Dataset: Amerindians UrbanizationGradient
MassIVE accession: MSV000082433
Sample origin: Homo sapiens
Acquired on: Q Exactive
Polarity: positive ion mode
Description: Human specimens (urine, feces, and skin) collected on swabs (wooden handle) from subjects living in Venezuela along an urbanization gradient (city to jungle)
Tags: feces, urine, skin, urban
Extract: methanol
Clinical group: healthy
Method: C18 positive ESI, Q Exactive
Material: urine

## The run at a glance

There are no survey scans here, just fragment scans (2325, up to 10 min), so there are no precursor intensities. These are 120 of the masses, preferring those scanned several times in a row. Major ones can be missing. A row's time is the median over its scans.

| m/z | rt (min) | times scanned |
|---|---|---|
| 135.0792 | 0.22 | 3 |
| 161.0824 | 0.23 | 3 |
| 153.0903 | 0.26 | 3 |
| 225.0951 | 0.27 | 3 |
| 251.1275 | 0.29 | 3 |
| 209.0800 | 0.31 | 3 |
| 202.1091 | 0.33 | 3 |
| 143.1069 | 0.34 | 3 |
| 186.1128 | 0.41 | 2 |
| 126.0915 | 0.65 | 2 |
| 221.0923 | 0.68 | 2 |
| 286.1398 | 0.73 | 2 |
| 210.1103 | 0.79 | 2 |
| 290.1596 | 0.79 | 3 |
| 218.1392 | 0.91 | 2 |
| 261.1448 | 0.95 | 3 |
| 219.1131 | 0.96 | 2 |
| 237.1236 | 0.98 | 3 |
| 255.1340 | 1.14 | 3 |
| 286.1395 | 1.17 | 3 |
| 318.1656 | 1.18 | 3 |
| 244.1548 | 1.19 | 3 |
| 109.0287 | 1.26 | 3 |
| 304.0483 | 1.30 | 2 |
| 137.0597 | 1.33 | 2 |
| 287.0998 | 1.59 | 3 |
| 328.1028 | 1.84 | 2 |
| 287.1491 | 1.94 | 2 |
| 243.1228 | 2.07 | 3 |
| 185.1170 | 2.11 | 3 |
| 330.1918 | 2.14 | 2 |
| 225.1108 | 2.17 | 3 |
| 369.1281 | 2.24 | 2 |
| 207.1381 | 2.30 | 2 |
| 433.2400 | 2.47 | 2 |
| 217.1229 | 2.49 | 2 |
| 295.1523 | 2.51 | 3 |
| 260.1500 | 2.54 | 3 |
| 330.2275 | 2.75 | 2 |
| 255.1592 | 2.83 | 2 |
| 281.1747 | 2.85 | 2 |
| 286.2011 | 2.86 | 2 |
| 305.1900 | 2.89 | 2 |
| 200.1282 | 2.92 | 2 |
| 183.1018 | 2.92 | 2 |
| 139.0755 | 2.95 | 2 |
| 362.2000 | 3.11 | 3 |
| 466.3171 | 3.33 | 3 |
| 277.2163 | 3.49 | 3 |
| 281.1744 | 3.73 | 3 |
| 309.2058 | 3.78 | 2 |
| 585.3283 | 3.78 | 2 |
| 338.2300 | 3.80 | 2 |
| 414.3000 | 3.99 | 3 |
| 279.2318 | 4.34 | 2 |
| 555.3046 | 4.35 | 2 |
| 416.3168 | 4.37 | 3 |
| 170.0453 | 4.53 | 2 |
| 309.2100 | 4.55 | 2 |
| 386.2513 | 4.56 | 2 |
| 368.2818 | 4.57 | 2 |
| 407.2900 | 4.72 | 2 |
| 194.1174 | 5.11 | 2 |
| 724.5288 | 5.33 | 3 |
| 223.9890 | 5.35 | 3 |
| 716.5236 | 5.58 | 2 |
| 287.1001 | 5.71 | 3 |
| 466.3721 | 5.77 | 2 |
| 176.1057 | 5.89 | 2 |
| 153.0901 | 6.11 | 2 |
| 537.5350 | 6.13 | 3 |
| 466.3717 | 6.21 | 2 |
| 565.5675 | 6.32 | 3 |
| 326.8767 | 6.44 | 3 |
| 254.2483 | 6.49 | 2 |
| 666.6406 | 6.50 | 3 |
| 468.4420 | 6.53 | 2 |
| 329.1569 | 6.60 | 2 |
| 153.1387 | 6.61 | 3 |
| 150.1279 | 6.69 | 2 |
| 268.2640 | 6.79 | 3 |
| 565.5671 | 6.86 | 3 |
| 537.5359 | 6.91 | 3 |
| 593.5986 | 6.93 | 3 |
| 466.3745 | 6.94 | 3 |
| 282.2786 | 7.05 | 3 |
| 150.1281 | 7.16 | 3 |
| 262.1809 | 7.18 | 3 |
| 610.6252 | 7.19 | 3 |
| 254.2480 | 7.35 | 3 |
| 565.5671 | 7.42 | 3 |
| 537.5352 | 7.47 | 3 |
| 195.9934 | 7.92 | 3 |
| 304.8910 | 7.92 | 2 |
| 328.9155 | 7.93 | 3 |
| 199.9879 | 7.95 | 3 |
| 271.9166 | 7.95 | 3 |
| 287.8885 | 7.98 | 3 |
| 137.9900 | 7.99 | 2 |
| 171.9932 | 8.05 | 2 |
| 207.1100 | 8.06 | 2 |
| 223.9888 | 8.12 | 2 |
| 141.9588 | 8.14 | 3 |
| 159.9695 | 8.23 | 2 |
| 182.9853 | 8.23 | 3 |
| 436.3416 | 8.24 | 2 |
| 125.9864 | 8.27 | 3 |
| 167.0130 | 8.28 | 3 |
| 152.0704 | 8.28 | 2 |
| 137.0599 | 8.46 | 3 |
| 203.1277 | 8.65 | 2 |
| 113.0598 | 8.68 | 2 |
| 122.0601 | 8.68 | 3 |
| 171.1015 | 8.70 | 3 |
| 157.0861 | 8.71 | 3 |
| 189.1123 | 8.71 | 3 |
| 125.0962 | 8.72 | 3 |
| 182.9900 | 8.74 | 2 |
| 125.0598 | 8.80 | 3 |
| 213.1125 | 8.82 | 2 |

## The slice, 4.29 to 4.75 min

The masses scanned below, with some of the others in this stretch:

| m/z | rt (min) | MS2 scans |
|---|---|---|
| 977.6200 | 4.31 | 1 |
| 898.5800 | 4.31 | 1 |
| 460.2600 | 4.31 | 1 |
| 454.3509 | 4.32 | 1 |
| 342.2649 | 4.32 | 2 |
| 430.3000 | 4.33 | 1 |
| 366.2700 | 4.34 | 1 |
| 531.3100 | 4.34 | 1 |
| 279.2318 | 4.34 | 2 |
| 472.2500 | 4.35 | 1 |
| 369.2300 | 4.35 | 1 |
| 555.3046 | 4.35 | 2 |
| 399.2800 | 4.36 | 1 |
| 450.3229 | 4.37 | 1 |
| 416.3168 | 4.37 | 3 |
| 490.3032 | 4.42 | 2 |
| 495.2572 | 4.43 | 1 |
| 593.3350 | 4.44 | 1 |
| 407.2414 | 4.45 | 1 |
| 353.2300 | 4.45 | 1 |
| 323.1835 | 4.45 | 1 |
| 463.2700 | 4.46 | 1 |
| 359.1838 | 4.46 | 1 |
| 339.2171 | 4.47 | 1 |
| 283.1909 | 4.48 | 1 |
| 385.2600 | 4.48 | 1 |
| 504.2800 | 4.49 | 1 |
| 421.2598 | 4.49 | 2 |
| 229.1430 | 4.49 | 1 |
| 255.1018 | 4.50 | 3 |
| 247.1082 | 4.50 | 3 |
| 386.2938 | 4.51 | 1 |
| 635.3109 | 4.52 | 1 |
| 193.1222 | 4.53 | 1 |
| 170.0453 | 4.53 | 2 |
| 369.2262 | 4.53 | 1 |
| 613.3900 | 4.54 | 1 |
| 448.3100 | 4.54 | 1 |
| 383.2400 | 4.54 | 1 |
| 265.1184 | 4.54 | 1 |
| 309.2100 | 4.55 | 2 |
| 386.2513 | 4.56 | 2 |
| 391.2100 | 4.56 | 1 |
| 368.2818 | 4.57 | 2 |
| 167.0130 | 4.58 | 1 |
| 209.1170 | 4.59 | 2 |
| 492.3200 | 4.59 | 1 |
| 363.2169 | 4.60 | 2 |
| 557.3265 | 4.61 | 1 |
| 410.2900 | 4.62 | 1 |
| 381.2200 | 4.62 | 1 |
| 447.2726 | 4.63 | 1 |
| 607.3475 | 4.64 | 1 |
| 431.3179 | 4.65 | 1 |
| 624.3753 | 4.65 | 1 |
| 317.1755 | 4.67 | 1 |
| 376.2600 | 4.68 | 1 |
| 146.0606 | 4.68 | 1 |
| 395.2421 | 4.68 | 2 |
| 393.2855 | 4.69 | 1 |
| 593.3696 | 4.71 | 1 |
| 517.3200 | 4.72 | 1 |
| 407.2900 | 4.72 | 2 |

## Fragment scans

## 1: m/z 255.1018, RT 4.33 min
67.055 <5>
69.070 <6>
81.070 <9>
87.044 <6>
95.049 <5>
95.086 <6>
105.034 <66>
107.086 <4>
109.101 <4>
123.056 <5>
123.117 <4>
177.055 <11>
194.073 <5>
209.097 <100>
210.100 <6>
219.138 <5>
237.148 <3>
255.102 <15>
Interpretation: [M+H]+ of C16H14O3. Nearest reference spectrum Ketoprofen, CC(C(=O)O)c1cccc(C(=O)c2ccccc2)c1; the fit is partial, so an isomer is as likely.
Peaks: m/z 255.102 C16H15O3+ (precursor); m/z 209.097 C15H13O+; m/z 177.055 C10H9O3+; m/z 105.034 C7H5O+; m/z 95.049 C6H7O+

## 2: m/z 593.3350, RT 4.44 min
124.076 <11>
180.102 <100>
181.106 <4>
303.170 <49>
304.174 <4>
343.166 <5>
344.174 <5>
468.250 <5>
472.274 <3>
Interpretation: [M+H]+ of C33H44N4O6; best candidate, uncertain: Urobilinogen, CCC1=C(C)C(Cc2[nH]c(Cc3[nH]c(CC4NC(=O)C(C)=C4CC)c(C)c3CCC(=O)O)c(CCC(=O)O)c2C)NC1=O. Estimated probability 0.70.
Peaks: m/z 468.250 C26H34N3O5+; m/z 343.166 C19H23N2O4+; m/z 303.170 C17H23N2O3+; m/z 180.102 C10H14NO2+; m/z 124.076 C7H10NO+
Ranked candidates for C33H44N4O6 [M+H]+: Urobilinogen, CCC1=C(C)C(Cc2[nH]c(Cc3[nH]c(CC4NC(=O)C(C)=C4CC)c(C)c3CCC(=O)O)c(CCC(=O)O)c2C)NC1=O: 70%; CCC1=C(C)C(Cc2[nH]c(Cc3[nH]c(CC4NC(=O)C(CC)=C4C)c(C)c3CCC(=O)O)c(CCC(=O)O)c2C)NC1=O: 6%; none of these: 24%

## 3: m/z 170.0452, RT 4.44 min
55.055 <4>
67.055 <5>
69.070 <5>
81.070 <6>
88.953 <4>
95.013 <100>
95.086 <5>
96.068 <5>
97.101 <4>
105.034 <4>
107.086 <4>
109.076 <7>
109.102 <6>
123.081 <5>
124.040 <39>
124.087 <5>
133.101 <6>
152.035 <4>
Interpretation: [M+H]+ of C7H7NO4; probably N-(2-furoyl)glycine, O=C(O)CNC(=O)c1ccco1 or a near isomer. Estimated probability 0.78.
Peaks: m/z 152.035 C7H6NO3+; m/z 124.040 C6H6NO2+; m/z 95.013 C5H3O2+; m/z 67.055 C5H7+; m/z 55.055 C4H7+
Ranked candidates for C7H7NO4 [M+H]+: N-(2-furoyl)glycine, O=C(O)CNC(=O)c1ccco1: 42%; none of these: 58%

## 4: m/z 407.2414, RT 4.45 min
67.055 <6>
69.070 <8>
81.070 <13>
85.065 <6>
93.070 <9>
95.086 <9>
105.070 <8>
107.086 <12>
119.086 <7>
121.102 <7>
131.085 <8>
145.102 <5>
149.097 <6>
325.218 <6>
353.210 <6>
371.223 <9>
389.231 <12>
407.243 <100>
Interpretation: Ion C21H36NaO6+, likely [M+Na]+ of C21H36O6; structure open. A better scan would help confirm this. Estimated probability 0.76.
Peaks: m/z 407.243 C21H36NaO6+ (precursor); m/z 389.231 C21H34NaO5+; m/z 149.097 C10H13O+; m/z 145.102 C11H13+; m/z 131.085 C10H11+; m/z 121.102 C9H13+; m/z 119.086 C9H11+; m/z 107.086 C8H11+; m/z 105.070 C8H9+; m/z 95.086 C7H11+; m/z 93.070 C7H9+; m/z 85.065 C5H9O+; m/z 81.070 C6H9+; m/z 69.070 C5H9+; m/z 67.055 C5H7+

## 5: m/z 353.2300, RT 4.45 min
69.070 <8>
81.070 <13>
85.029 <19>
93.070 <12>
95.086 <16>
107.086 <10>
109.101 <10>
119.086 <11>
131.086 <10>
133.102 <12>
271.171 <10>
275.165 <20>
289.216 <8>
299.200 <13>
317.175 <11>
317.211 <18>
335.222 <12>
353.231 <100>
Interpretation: Ion C18H34NaO5+, likely [M+Na]+ of C18H34O5; structure open. A better scan would help confirm this. Estimated probability 0.71.
Peaks: m/z 353.231 C18H34NaO5+ (precursor); m/z 335.222 C18H32NaO4+; m/z 133.102 C10H13+; m/z 131.086 C10H11+; m/z 119.086 C9H11+; m/z 109.101 C8H13+; m/z 107.086 C8H11+; m/z 95.086 C7H11+; m/z 93.070 C7H9+; m/z 85.029 C4H5O2+; m/z 81.070 C6H9+; m/z 69.070 C5H9+

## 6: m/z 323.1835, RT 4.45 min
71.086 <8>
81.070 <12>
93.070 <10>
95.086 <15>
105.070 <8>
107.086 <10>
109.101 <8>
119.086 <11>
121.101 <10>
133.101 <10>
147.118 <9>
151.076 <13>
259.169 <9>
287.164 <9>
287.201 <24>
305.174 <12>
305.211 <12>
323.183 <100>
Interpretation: Best ion formula, uncertain: C16H28NaO5+. Another ion of the same compound would help confirm this. Estimated probability 0.80.
Peaks: m/z 323.183 C16H28NaO5+ (precursor); m/z 305.174 C16H26NaO4+; m/z 151.076 C9H11O2+; m/z 147.118 C11H15+; m/z 133.101 C10H13+; m/z 121.101 C9H13+; m/z 119.086 C9H11+; m/z 109.101 C8H13+; m/z 107.086 C8H11+; m/z 105.070 C8H9+; m/z 95.086 C7H11+; m/z 93.070 C7H9+; m/z 81.070 C6H9+; m/z 71.086 C5H11+

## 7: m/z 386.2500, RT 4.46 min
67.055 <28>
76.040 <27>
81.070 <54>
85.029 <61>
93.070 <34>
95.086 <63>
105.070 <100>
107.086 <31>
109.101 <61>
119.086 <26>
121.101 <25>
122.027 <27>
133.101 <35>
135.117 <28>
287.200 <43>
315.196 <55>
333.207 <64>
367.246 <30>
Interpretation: By mass alone: 135.117 C10H15+, 133.101 C10H13+, 121.101 C9H13+, 119.086 C9H11+, 109.101 C8H13+, 107.086 C8H11+, 105.070 C8H9+, 95.086 C7H11+, 93.070 C7H9+, 85.029 C4H5O2+, 81.070 C6H9+, 76.040 C2H6NO2+, 67.055 C5H7+.

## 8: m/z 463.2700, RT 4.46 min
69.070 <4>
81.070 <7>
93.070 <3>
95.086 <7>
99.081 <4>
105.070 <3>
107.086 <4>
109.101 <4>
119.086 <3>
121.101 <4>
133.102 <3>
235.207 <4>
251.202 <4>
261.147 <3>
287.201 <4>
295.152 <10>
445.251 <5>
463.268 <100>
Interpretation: Best ion formula, uncertain: C24H40NaO7+. Another ion of the same compound would help confirm this. Estimated probability 0.63.
Peaks: m/z 463.268 C24H40NaO7+ (precursor); m/z 295.152 C14H24NaO5+; m/z 287.201 C19H27O2+; m/z 261.147 C14H22NaO3+; m/z 251.202 C16H27O2+; m/z 235.207 C16H27O+; m/z 133.102 C10H13+; m/z 121.101 C9H13+; m/z 119.086 C9H11+; m/z 109.101 C8H13+; m/z 107.086 C8H11+; m/z 105.070 C8H9+; m/z 99.081 C6H11O+; m/z 95.086 C7H11+; m/z 93.070 C7H9+; m/z 81.070 C6H9+; m/z 69.070 C5H9+

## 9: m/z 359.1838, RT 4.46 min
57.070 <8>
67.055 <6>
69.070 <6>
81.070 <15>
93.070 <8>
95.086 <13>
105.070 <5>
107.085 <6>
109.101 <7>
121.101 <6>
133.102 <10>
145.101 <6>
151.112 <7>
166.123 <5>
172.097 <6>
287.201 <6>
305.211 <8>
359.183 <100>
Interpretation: Best ion formula, uncertain: C19H28NaO5+. A better scan would help confirm this. Estimated probability 0.64.
Peaks: m/z 359.183 C19H28NaO5+ (precursor); m/z 151.112 C10H15O+; m/z 145.101 C11H13+; m/z 133.102 C10H13+; m/z 121.101 C9H13+; m/z 109.101 C8H13+; m/z 107.085 C8H11+; m/z 105.070 C8H9+; m/z 95.086 C7H11+; m/z 93.070 C7H9+; m/z 81.070 C6H9+; m/z 69.070 C5H9+; m/z 67.055 C5H7+; m/z 57.070 C4H9+

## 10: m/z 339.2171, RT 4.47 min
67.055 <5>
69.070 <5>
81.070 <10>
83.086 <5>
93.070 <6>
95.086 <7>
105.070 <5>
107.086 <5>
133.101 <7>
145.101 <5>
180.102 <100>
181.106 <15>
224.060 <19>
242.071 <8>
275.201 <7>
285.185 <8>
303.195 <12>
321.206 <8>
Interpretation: Best ion formula, uncertain: C19H31O5+. Some main peaks are unassigned, so the spectrum may be mixed.

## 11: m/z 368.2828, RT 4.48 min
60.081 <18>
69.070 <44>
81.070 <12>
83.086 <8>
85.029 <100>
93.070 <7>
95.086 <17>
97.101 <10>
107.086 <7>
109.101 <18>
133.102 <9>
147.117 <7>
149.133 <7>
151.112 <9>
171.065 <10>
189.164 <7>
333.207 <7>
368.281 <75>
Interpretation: The ion is C21H38NO4+. Estimated probability 1.00.
Peaks: m/z 368.281 C21H38NO4+ (precursor); m/z 189.164 C14H21+; m/z 171.065 C8H11O4+; m/z 151.112 C10H15O+; m/z 149.133 C11H17+; m/z 147.117 C11H15+; m/z 133.102 C10H13+; m/z 109.101 C8H13+; m/z 107.086 C8H11+; m/z 97.101 C7H13+; m/z 95.086 C7H11+; m/z 93.070 C7H9+; m/z 85.029 C4H5O2+; m/z 83.086 C6H11+; m/z 81.070 C6H9+; m/z 69.070 C5H9+; m/z 60.081 C3H10N+

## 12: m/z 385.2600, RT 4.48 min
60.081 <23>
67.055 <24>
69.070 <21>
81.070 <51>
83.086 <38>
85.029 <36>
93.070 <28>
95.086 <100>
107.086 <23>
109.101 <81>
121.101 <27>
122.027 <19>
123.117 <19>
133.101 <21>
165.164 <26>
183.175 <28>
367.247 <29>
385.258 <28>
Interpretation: Comes out with scan 4, and the two masses fit one molecule, C21H36O6, as [M+Na]+ there and [M+H]+ here. The ion is then C21H37O6+.
Peaks: m/z 385.258 C21H37O6+ (precursor); m/z 367.247 C21H35O5+; m/z 183.175 C12H23O+; m/z 165.164 C12H21+; m/z 133.101 C10H13+; m/z 123.117 C9H15+; m/z 121.101 C9H13+; m/z 109.101 C8H13+; m/z 107.086 C8H11+; m/z 95.086 C7H11+; m/z 93.070 C7H9+; m/z 85.029 C4H5O2+; m/z 83.086 C6H11+; m/z 81.070 C6H9+; m/z 69.070 C5H9+; m/z 67.055 C5H7+

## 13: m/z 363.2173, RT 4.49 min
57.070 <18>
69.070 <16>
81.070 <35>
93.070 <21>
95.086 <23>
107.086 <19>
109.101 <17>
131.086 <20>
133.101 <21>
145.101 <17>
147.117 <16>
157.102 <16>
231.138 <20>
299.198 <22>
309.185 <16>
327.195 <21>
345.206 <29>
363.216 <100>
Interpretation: Ion C21H31O5+, likely [M+H]+ of C21H30O5; structure open. Estimated probability 0.82.
Peaks: m/z 363.216 C21H31O5+ (precursor); m/z 345.206 C21H29O4+; m/z 327.195 C21H27O3+; m/z 309.185 C21H25O2+; m/z 231.138 C15H19O2+; m/z 157.102 C12H13+; m/z 147.117 C11H15+; m/z 145.101 C11H13+; m/z 133.101 C10H13+; m/z 131.086 C10H11+; m/z 109.101 C8H13+; m/z 107.086 C8H11+; m/z 95.086 C7H11+; m/z 93.070 C7H9+; m/z 81.070 C6H9+; m/z 69.070 C5H9+; m/z 57.070 C4H9+
Ranked candidates for C21H30O5 [M+H]+: C=C1CC2OC2(C)C(C)(O)CCC2C(=CC=CC(C)(C)O)C(=O)OCC12: 6%; CC1(C=CC(=O)O)CCC2C(C)(CC3OC(=O)C4(C)CCCC2(C)C34)O1: 5%; CC1(O)OC23CCC1C2(C(=O)O)CCC1C3CC=C2CC(O)CCC21C: 4%; Hirundigenin, CC12OCC3OC4(O)C5CC=C6CC(O)CCC6(C)C5CCC4(CO1)C32: 3%; none of these: 82%

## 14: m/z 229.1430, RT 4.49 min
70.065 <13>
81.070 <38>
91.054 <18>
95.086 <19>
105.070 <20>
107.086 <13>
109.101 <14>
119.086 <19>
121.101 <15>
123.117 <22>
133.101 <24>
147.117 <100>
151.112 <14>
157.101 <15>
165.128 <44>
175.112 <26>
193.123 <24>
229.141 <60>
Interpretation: Precursor loses 2 H2O to 193.123, 3 H2O to 175.112, CH2O2 + H2O to 165.128. By mass alone: 151.112 C10H15O+, 123.117 C9H15+, 121.101 C9H13+, 109.101 C8H13+, 107.086 C8H11+, 95.086 C7H11+, 81.070 C6H9+, 70.065 C4H8N+.

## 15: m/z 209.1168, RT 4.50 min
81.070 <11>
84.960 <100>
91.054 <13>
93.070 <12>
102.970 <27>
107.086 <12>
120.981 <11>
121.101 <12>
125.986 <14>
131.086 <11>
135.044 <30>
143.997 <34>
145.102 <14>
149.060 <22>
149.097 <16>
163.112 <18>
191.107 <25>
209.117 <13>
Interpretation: Best ion formula, uncertain: C12H17O3+. Estimated probability 0.73.
Peaks: m/z 209.117 C12H17O3+ (precursor); m/z 191.107 C12H15O2+; m/z 163.112 C11H15O+; m/z 149.097 C10H13O+; m/z 149.060 C9H9O2+; m/z 145.102 C11H13+; m/z 135.044 C8H7O2+; m/z 131.086 C10H11+; m/z 121.101 C9H13+; m/z 107.086 C8H11+; m/z 93.070 C7H9+; m/z 91.054 C7H7+; m/z 81.070 C6H9+

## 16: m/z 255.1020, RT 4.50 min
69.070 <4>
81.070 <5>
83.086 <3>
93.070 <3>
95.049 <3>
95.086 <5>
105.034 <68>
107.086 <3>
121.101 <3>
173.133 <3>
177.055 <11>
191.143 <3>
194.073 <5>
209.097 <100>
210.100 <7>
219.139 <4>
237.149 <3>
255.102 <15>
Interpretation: C16H14O3, [M+H]+: Ketoprofen or an isomer (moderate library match). CC(C(=O)O)c1cccc(C(=O)c2ccccc2)c1.
Peaks: m/z 255.102 C16H15O3+ (precursor); m/z 209.097 C15H13O+; m/z 177.055 C10H9O3+; m/z 105.034 C7H5O+

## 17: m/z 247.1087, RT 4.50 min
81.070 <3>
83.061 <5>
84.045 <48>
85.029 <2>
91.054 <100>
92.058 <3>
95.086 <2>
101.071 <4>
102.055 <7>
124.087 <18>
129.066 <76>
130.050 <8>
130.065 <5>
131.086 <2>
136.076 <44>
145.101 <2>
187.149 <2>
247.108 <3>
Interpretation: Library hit: Antineoplaston A10; C13H14N2O3; [M+H]+; O=C1CCC(NC(=O)Cc2ccccc2)C(=O)N1.
Peaks: m/z 247.108 C13H15N2O3+ (precursor); m/z 136.076 C8H10NO+ (*NC(=O)Cc1ccccc1); m/z 129.066 C5H9N2O2+ (*NC1CCC(=O)NC1=O); m/z 101.071 C4H9N2O+; m/z 91.054 C7H7+ benzyl/tropylium; m/z 84.045 C4H6NO+; m/z 83.061 C4H7N2+

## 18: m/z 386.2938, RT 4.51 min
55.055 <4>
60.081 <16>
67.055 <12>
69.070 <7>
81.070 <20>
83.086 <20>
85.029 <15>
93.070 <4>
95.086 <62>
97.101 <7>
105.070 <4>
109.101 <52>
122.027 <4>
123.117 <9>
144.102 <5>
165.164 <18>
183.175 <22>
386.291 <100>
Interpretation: By mass alone: 165.164 C12H21+, 123.117 C9H15+, 109.101 C8H13+, 105.070 C8H9+, 97.101 C7H13+, 95.086 C7H11+, 93.070 C7H9+, 85.029 C4H5O2+, 83.086 C6H11+, 81.070 C6H9+, 69.070 C5H9+, 67.055 C5H7+, 60.081 C3H10N+, 55.055 C4H7+.

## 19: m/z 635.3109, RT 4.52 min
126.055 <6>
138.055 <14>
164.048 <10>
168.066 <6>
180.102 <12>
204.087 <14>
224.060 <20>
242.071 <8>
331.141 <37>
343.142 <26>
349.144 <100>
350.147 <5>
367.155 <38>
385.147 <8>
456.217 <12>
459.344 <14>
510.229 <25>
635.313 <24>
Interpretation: By mass alone: 168.066 C8H10NO3+, 126.055 C6H8NO2+.

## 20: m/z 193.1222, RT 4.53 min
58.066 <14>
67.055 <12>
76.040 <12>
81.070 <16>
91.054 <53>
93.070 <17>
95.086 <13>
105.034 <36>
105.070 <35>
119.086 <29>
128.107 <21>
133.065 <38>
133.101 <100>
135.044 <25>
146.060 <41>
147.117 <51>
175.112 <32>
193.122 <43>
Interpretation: The ion is C12H17O2+. Estimated probability 1.00.
Peaks: m/z 193.122 C12H17O2+ (precursor); m/z 175.112 C12H15O+; m/z 147.117 C11H15+; m/z 135.044 C8H7O2+; m/z 133.101 C10H13+; m/z 133.065 C9H9O+; m/z 119.086 C9H11+; m/z 105.070 C8H9+; m/z 105.034 C7H5O+; m/z 95.086 C7H11+; m/z 93.070 C7H9+; m/z 91.054 C7H7+; m/z 81.070 C6H9+; m/z 67.055 C5H7+
Ranked candidates: Jasmonic acid, CCC=CCC1C(=O)CCC1CC(=O)O as [M+H-H2O]+: 27%; CC1(C)C2CC=C(C=CC(=O)O)C1C2 as [M+H]+: 8%; none of these: 65%

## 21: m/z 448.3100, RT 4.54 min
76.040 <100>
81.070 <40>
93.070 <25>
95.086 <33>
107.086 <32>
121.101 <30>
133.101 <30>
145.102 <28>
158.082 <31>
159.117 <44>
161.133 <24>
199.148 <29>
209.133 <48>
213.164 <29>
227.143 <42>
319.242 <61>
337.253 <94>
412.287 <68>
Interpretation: By mass alone: 161.133 C12H17+, 159.117 C12H15+, 158.082 C7H12NO3+, 145.102 C11H13+, 133.101 C10H13+, 121.101 C9H13+, 107.086 C8H11+, 95.086 C7H11+, 93.070 C7H9+, 81.070 C6H9+, 76.040 C2H6NO2+.

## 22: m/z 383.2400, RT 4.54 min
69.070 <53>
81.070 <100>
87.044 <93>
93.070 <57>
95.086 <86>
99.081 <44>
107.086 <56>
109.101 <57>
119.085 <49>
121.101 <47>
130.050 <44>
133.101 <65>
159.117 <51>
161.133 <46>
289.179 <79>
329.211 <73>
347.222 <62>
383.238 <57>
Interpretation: Best ion formula, uncertain: C19H36NaO6+. Another ion of the same compound would help confirm this. Estimated probability 0.85.
Peaks: m/z 383.238 C19H36NaO6+ (precursor); m/z 161.133 C12H17+; m/z 159.117 C12H15+; m/z 133.101 C10H13+; m/z 121.101 C9H13+; m/z 119.085 C9H11+; m/z 109.101 C8H13+; m/z 107.086 C8H11+; m/z 99.081 C6H11O+; m/z 95.086 C7H11+; m/z 93.070 C7H9+; m/z 87.044 C4H7O2+; m/z 81.070 C6H9+; m/z 69.070 C5H9+

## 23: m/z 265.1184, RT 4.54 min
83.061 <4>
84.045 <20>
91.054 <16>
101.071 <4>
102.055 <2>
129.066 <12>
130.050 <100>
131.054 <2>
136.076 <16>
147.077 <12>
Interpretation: Level 2: Phenylacetylglutamine | C13H16N2O4 | [M+H]+ | NC(=O)CCC(NC(=O)Cc1ccccc1)C(=O)O.
Peaks: m/z 147.077 C5H11N2O3+ (*NC(CCC(N)=O)C(=O)O); m/z 136.076 C8H10NO+ (*NC(=O)Cc1ccccc1); m/z 130.050 C5H8NO3+ (*C(CCC(N)=O)C(=O)O); m/z 129.066 C5H9N2O2+; m/z 102.055 C4H8NO2+; m/z 101.071 C4H9N2O+; m/z 91.054 C7H7+ benzyl/tropylium; m/z 84.045 C4H6NO+; m/z 83.061 C4H7N2+

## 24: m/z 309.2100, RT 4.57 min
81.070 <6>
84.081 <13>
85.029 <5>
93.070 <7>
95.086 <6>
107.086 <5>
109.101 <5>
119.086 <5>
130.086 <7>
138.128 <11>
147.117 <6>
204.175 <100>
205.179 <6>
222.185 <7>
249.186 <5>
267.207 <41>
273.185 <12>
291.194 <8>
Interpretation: By mass alone: 147.117 C11H15+, 138.128 C9H16N+, 109.101 C8H13+, 107.086 C8H11+, 95.086 C7H11+, 93.070 C7H9+, 85.029 C4H5O2+, 84.081 C5H10N+, 81.070 C6H9+.

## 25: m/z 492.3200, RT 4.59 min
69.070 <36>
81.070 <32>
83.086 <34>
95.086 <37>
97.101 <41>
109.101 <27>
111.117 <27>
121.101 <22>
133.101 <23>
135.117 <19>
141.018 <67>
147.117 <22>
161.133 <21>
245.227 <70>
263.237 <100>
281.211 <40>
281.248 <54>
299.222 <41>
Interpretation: Ion C24H46NO9+, likely [M+NH4]+ of C24H42O9; structure open. A better scan would help confirm this. Estimated probability 0.87.
Peaks: m/z 299.222 C17H31O4+; m/z 281.248 C18H33O2+; m/z 281.211 C17H29O3+; m/z 263.237 C18H31O+; m/z 245.227 C18H29+; m/z 161.133 C12H17+; m/z 147.117 C11H15+; m/z 141.018 C6H5O4+; m/z 135.117 C10H15+; m/z 133.101 C10H13+; m/z 121.101 C9H13+; m/z 111.117 C8H15+; m/z 109.101 C8H13+; m/z 97.101 C7H13+; m/z 95.086 C7H11+; m/z 83.086 C6H11+; m/z 81.070 C6H9+; m/z 69.070 C5H9+
Ranked candidates for C24H42O9 [M+NH4]+: CCCCCCC(CC=CCCCCCCCC(=O)O)OC1OC(C(=O)O)C(O)C(O)C1O (in silico): 7%; CCCCCCCCC=CC(CCCCCCC(=O)O)OC1OC(C(=O)O)C(O)C(O)C1O (in silico): 3%; none of these: 90%

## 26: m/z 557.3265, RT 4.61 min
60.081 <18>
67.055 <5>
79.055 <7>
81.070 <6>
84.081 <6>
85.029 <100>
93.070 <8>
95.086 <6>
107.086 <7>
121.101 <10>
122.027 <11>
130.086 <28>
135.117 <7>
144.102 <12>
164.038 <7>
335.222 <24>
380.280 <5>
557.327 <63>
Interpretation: By mass alone: 135.117 C10H15+, 121.101 C9H13+, 107.086 C8H11+, 95.086 C7H11+, 93.070 C7H9+, 85.029 C4H5O2+, 84.081 C5H10N+, 81.070 C6H9+, 79.055 C6H7+, 67.055 C5H7+, 60.081 C3H10N+. Tentative formulas, best first: C28H49N2O7S+ 0.16.

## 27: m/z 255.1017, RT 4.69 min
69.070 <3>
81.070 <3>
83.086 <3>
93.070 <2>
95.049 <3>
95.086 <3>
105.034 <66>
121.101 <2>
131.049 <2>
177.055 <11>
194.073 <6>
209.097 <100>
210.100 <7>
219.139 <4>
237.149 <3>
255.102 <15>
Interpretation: [M+H]+ of Ketoprofen (C16H14O3); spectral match. CC(C(=O)O)c1cccc(C(=O)c2ccccc2)c1 Stereochemistry is not determined.
Peaks: m/z 255.102 C16H15O3+ (precursor); m/z 209.097 C15H13O+; m/z 177.055 C10H9O3+ (*C(=O)c1cccc(C(C)C(=O)O)c1); m/z 131.049 C9H7O+; m/z 105.034 C7H5O+ benzoyl

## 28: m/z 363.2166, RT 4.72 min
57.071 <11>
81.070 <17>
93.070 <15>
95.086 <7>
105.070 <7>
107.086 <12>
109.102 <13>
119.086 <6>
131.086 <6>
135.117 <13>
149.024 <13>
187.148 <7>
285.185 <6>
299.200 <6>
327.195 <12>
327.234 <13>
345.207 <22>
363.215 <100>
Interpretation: Ion C21H31O5+, likely [M+H]+ of C21H30O5; structure open. Estimated probability 0.82.
Peaks: m/z 363.215 C21H31O5+ (precursor); m/z 345.207 C21H29O4+; m/z 327.195 C21H27O3+; m/z 299.200 C20H27O2+; m/z 285.185 C19H25O2+; m/z 187.148 C14H19+; m/z 149.024 C8H5O3+; m/z 135.117 C10H15+; m/z 131.086 C10H11+; m/z 119.086 C9H11+; m/z 109.102 C8H13+; m/z 107.086 C8H11+; m/z 105.070 C8H9+; m/z 95.086 C7H11+; m/z 93.070 C7H9+; m/z 81.070 C6H9+; m/z 57.071 C4H9+

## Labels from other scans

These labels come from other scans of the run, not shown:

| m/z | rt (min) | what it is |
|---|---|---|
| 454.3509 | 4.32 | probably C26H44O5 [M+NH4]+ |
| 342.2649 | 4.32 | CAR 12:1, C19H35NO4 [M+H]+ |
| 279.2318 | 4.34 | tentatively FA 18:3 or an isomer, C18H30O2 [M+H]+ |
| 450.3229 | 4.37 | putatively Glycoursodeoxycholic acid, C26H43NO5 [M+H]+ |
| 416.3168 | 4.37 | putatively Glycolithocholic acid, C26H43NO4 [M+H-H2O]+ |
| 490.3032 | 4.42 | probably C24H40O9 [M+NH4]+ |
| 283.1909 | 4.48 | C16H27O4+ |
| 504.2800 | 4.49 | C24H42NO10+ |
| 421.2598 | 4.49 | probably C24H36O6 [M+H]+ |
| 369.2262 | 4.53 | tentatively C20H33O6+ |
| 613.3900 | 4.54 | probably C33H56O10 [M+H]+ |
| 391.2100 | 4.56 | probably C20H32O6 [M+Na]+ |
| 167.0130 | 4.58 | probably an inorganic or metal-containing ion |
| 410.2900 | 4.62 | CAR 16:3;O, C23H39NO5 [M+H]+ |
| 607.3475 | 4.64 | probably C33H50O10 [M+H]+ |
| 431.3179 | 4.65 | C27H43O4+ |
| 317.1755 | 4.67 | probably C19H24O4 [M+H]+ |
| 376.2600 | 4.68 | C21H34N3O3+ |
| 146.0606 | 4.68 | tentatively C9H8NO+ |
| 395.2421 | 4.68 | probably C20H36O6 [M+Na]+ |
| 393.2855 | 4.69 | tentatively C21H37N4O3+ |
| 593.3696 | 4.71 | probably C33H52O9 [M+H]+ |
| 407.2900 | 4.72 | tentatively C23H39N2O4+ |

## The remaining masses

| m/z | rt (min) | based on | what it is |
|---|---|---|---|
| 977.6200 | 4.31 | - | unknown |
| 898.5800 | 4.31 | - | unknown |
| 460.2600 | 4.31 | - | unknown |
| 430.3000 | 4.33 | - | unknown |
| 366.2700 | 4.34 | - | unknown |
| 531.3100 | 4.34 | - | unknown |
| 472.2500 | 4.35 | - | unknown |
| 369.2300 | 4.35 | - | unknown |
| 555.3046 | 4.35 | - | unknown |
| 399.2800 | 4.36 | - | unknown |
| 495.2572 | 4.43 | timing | probably [M+Na]+ of the molecule that gives 490.3032 (C24H40O9) |
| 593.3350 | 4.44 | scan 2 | tentatively Urobilinogen, C33H44N4O6 [M+H]+ |
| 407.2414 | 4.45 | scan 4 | probably C21H36O6 [M+Na]+ |
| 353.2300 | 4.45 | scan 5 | probably C18H34O5 [M+Na]+ |
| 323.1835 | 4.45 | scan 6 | tentatively C16H28NaO5+ |
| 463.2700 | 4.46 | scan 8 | tentatively C24H40NaO7+ |
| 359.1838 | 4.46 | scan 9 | tentatively C19H28NaO5+ |
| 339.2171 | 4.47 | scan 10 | tentatively C19H31O5+ (the spectrum may be mixed) |
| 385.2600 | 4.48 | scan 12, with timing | probably [M+H]+ of the molecule that gives 407.2414 (C21H36O6) |
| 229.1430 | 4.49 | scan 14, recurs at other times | unknown (perhaps background, or a peak's tail) |
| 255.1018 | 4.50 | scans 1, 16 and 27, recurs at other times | putatively Ketoprofen, C16H14O3 [M+H]+ (perhaps background, or a peak's tail) |
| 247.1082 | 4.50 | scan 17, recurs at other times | putatively Antineoplaston A10, C13H14N2O3 [M+H]+ (perhaps background, or a peak's tail) |
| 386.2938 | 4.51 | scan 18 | unknown |
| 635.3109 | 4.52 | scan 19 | unknown |
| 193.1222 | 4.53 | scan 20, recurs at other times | C12H17O2+ (perhaps background, or a peak's tail) |
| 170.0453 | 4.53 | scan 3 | likely N-(2-furoyl)glycine or an isomer, C7H7NO4 [M+H]+ |
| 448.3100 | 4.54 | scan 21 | unknown |
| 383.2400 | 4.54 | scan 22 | tentatively C19H36NaO6+ |
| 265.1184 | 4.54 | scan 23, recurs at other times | putatively Phenylacetylglutamine, C13H16N2O4 [M+H]+ (perhaps background, or a peak's tail) |
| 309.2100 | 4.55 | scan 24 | unknown |
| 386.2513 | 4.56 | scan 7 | unknown |
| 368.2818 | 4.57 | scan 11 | C21H38NO4+ |
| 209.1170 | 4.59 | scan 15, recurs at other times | tentatively C12H17O3+ (perhaps background, or a peak's tail) |
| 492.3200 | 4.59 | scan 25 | probably C24H42O9 [M+NH4]+ |
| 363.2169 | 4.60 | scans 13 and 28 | probably C21H30O5 [M+H]+ |
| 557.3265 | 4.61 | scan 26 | unknown |
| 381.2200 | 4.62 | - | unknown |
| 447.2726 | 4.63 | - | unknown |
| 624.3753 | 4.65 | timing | probably [M+NH4]+ of the molecule that gives 607.3475 (C33H50O10) |
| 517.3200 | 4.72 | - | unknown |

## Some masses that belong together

- At 4.42 min, 2 masses probably come from one molecule, C24H40O9: 490.3032 [M+NH4]+ and 495.2572 [M+Na]+.
- At 4.45 min, 2 masses probably come from one molecule, C21H36O6: 407.2414 [M+Na]+ and 385.2600 [M+H]+.
- At 4.64 min, 2 masses probably come from one molecule, C33H50O10: 607.3475 [M+H]+ and 624.3753 [M+NH4]+.